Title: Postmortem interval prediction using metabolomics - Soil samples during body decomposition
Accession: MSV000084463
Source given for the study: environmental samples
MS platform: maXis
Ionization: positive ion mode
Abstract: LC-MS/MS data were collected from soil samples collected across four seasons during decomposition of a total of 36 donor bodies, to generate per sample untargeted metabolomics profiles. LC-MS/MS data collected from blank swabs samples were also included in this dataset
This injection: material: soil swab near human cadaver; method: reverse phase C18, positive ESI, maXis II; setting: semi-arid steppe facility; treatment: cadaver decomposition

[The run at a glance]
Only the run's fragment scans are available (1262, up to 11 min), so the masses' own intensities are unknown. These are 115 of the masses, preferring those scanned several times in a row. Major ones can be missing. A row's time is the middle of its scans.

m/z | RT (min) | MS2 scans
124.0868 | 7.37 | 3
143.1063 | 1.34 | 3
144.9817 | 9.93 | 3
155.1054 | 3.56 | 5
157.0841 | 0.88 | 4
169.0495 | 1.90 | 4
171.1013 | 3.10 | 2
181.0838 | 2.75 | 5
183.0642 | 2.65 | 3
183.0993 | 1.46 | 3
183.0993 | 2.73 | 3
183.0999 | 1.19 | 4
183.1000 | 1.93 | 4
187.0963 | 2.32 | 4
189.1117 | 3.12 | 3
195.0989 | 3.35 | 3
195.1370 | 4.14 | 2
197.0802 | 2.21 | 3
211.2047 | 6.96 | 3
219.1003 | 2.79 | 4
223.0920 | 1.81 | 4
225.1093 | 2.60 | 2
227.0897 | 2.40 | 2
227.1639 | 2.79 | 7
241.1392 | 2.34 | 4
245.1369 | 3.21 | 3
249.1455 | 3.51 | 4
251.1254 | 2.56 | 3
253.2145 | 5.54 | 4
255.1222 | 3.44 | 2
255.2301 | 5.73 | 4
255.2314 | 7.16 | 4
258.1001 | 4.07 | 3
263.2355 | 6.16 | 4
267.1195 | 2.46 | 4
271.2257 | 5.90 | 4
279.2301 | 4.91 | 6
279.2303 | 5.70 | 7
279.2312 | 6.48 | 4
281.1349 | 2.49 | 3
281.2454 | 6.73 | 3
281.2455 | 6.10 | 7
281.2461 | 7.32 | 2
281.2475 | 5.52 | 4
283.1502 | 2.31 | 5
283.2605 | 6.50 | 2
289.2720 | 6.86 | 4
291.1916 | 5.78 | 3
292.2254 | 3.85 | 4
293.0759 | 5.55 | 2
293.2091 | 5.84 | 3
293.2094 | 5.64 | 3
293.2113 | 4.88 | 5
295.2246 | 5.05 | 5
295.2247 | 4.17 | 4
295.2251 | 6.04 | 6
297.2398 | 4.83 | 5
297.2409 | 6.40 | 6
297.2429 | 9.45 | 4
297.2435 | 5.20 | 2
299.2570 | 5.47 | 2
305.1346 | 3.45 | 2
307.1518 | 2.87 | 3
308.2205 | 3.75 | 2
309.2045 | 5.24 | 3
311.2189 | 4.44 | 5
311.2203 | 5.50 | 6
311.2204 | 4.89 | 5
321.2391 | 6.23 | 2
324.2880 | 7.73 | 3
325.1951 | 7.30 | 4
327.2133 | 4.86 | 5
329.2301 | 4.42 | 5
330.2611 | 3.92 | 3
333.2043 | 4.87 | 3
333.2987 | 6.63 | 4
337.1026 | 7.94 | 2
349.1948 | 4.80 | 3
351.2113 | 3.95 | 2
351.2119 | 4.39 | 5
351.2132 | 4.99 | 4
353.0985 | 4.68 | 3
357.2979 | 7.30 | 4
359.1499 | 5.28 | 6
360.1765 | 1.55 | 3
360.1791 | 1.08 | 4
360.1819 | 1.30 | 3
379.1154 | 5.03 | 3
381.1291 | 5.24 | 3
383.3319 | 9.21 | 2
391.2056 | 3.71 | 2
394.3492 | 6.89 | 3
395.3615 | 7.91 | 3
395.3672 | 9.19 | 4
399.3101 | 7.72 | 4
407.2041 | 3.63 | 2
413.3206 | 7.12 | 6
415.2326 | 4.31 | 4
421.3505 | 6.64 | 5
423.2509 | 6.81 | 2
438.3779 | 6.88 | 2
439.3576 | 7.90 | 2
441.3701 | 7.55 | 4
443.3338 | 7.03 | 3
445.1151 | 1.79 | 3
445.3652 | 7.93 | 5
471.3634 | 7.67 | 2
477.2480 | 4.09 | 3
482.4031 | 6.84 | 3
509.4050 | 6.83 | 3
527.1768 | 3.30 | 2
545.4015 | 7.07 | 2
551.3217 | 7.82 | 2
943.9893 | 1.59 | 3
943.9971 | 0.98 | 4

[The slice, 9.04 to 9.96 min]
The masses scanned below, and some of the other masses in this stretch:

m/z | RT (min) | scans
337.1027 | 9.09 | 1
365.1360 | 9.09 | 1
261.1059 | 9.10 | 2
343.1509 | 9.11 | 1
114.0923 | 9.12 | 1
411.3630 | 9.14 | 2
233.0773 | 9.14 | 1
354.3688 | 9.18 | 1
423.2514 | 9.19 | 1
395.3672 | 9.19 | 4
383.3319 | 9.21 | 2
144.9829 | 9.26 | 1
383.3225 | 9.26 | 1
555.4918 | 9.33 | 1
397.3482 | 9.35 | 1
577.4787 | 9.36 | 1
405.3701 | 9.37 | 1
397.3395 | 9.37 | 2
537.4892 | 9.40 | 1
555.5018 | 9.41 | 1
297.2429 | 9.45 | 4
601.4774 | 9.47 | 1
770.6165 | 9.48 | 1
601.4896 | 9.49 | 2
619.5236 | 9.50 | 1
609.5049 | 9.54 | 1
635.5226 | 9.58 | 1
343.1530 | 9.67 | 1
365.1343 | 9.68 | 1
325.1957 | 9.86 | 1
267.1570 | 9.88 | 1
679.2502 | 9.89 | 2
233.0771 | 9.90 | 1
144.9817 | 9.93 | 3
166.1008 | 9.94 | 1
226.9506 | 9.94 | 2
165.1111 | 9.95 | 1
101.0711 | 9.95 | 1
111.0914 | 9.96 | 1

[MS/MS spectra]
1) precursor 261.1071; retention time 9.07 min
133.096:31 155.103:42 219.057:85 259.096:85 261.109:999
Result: Tentative composition C13H18NaO4+. This ion alone may not settle the call.

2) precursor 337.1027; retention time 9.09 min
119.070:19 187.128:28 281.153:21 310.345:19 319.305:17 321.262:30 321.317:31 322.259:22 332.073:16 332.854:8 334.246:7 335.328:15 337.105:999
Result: Tentative composition C18H18NaO5+. This ion alone may not settle the call.

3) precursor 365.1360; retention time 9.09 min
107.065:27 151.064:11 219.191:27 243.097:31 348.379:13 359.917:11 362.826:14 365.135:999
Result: Tentative composition C20H22NaO5+. This ion alone may not settle the call.

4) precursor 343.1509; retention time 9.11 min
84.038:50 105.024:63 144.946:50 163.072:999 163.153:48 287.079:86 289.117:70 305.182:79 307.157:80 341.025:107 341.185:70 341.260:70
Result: Tentative composition C20H23O5+. This scan alone may not settle the call. Some main peaks are unassigned, so the spectrum may be mixed.

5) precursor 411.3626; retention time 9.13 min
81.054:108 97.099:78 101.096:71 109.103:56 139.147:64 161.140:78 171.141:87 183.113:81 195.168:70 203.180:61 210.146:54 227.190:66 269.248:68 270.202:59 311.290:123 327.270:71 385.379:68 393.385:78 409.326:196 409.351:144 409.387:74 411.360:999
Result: Small ions: 161.140 C6H17N4O+, 139.147 C10H19+, 109.103 C8H13+.

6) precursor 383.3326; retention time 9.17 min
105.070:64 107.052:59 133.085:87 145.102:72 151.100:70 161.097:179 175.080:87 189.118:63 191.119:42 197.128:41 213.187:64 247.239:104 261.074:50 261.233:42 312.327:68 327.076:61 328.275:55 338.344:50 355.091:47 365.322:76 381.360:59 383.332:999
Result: Tentative composition C27H43O+. The call may need more than this one scan.

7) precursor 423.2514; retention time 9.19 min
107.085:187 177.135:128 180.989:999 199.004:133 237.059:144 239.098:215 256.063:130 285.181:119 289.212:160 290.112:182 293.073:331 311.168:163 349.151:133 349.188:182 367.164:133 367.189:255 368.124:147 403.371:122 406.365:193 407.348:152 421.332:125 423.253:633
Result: Tentative composition C20H40O7P+. This scan alone may not settle the call. Some main peaks are unassigned, so the spectrum may be mixed.

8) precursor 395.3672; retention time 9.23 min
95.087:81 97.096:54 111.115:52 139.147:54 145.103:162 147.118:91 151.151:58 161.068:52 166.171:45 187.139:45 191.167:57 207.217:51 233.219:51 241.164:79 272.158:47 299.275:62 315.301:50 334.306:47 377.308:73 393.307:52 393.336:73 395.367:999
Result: Tentative composition C29H47+. This scan alone may not settle the call.

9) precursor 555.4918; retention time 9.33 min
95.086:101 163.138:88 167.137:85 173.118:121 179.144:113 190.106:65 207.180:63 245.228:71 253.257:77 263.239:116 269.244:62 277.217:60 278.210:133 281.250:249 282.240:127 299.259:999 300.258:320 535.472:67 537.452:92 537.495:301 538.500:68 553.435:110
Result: Tentative composition C34H67O5+. This scan alone may not settle the call. (p = 0.86).
Peak formulas, by exact mass: 95.086 = C7H11+; 173.118 = C9H17O3+; 179.144 = C12H19O+; 245.228 = C18H29+; 263.239 = C18H31O+; 277.217 = C18H29O2+; 281.250 = C18H33O2+; 299.259 = C18H35O3+

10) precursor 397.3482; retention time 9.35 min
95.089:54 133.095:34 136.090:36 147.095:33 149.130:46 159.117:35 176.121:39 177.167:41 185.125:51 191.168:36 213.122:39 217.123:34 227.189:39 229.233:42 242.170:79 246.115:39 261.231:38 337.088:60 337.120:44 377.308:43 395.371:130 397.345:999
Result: Tentative composition C28H45O+. This scan alone may not settle the call.

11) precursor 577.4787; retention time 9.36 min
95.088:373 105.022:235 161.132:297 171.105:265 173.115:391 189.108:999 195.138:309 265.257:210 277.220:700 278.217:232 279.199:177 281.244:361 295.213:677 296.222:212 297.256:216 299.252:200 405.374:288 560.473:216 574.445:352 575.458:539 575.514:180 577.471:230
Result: Tentative composition C34H66NaO5+. This ion alone may not settle the call. Some main peaks are unassigned, so the spectrum may be mixed.

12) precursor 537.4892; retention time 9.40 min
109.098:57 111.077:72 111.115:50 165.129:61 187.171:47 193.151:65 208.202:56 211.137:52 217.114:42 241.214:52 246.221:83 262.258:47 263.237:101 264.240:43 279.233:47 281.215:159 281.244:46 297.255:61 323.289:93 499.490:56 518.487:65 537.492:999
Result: Small ions: 111.115 C8H15+.

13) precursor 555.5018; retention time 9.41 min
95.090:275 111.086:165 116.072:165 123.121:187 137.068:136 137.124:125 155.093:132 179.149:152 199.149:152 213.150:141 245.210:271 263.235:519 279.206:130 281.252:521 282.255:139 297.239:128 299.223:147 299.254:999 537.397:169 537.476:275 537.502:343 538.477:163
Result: Tentative composition C34H67O5+. This scan alone may not settle the call. Some main peaks are unassigned, so the spectrum may be mixed.

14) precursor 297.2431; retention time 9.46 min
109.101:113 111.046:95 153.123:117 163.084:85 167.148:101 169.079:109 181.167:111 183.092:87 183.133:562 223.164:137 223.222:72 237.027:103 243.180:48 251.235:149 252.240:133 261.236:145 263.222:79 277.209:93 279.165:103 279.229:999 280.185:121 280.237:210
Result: Tentative composition C18H33O3+.

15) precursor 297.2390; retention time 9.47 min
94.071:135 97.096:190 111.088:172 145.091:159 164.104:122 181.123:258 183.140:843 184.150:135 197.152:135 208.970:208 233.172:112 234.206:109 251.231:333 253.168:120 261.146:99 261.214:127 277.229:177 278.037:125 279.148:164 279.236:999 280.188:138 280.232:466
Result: Tentative composition C18H33O3+. This scan alone may not settle the call. Some main peaks are unassigned, so the spectrum may be mixed.

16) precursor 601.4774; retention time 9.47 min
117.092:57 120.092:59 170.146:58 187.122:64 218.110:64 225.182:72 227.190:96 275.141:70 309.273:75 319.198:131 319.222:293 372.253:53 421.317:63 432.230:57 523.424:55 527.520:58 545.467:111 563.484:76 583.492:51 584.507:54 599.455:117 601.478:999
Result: Tentative composition C36H66NaO5+. This ion alone may not settle the call.

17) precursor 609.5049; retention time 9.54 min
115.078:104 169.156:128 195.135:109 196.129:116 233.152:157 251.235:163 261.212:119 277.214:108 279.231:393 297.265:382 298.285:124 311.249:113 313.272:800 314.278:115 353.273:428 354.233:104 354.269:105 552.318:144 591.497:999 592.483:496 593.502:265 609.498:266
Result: Neutral losses: NH3 to 592.483, H2O to 591.497. Candidate ion formulas, none certain: C38H65N4O2+, score 0.14.

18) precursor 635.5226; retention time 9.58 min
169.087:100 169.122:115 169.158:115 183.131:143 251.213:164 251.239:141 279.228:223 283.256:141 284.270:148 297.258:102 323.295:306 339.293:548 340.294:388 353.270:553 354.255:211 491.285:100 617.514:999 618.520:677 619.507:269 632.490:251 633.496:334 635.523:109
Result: Tentative composition C39H71O6+.
Peak formulas, by exact mass: 169.087 = C9H13O3+; 169.122 = C10H17O2+; 169.158 = C11H21O+; 251.239 = C17H31O+; 297.258 = C22H33+; 323.295 = C21H39O2+; 339.293 = C21H39O3+; 353.270 = C21H37O4+; 617.514 = C39H69O5+ (H2O lost); 635.523 = precursor

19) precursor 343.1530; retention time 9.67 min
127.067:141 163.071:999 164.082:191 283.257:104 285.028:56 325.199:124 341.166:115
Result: Likely Di(propylene glycol) dibenzoate, CC(COCC(C)OC(=O)c1ccccc1)OC(=O)c1ccccc1 (C20H22O5, [M+H]+). Some main peaks are unassigned, so the spectrum may be mixed.

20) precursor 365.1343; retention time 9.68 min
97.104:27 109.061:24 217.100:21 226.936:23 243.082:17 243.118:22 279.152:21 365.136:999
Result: Tentative composition C20H22NaO5+. (p = 0.90). Likely class: Benzene and substituted derivatives. This ion alone may not settle the call.
Peak formulas, by exact mass: 109.061 = C5H10NaO+; 243.082 = C18H11O+; 365.136 = precursor

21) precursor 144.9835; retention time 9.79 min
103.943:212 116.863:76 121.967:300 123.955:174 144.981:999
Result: Tentative composition C5H2N2NaS+.

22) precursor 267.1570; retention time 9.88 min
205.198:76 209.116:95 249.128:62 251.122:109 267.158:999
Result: Tentative composition C15H23O4+. This scan alone may not settle the call.

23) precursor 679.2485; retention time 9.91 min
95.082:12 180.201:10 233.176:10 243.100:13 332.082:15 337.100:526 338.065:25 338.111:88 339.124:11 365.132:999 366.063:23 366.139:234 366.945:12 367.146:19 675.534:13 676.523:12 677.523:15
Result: Candidate ion formulas, none certain: C40H39O10+, score 0.24; C29H43O18+, score 0.14.

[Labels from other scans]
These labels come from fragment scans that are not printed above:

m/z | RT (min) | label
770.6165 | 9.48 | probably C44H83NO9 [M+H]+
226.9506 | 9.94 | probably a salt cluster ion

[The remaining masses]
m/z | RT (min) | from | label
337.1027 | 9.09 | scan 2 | tentatively C18H18NaO5+
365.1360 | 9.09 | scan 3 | tentatively C20H22NaO5+
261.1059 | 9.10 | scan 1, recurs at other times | tentatively C13H18NaO4+ (perhaps background, or a peak's tail)
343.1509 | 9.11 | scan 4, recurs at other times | tentatively C20H23O5+ (the spectrum may be mixed) (perhaps background, or a peak's tail)
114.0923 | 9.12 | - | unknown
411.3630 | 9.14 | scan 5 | unknown
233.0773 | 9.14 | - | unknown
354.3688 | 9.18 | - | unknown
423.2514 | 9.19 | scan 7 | tentatively C20H40O7P+ (the spectrum may be mixed)
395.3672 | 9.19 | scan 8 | tentatively C29H47+
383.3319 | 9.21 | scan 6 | tentatively C27H43O+
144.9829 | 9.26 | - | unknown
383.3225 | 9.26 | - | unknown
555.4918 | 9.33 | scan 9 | tentatively C34H67O5+
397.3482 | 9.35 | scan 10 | tentatively C28H45O+
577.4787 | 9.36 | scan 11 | tentatively C34H66NaO5+ (the spectrum may be mixed)
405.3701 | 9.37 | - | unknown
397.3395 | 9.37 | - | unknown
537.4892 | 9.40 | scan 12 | unknown
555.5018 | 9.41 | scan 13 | tentatively C34H67O5+ (the spectrum may be mixed)
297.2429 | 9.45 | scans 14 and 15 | tentatively C18H33O3+
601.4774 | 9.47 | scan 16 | tentatively C36H66NaO5+
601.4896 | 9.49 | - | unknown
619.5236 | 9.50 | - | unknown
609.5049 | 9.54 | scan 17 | unknown
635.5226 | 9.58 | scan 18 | tentatively C39H71O6+
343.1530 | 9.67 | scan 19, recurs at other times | likely Di(propylene glycol) dibenzoate, C20H22O5 [M+H]+ (the spectrum may be mixed), usually a lab contaminant (perhaps background, or a peak's tail)
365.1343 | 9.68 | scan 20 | tentatively C20H22NaO5+
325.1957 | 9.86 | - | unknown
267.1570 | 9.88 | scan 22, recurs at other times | tentatively C15H23O4+ (perhaps background, or a peak's tail)
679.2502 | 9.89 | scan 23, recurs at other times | unknown (perhaps background, or a peak's tail)
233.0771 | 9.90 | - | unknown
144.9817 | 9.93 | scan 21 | tentatively C5H2N2NaS+
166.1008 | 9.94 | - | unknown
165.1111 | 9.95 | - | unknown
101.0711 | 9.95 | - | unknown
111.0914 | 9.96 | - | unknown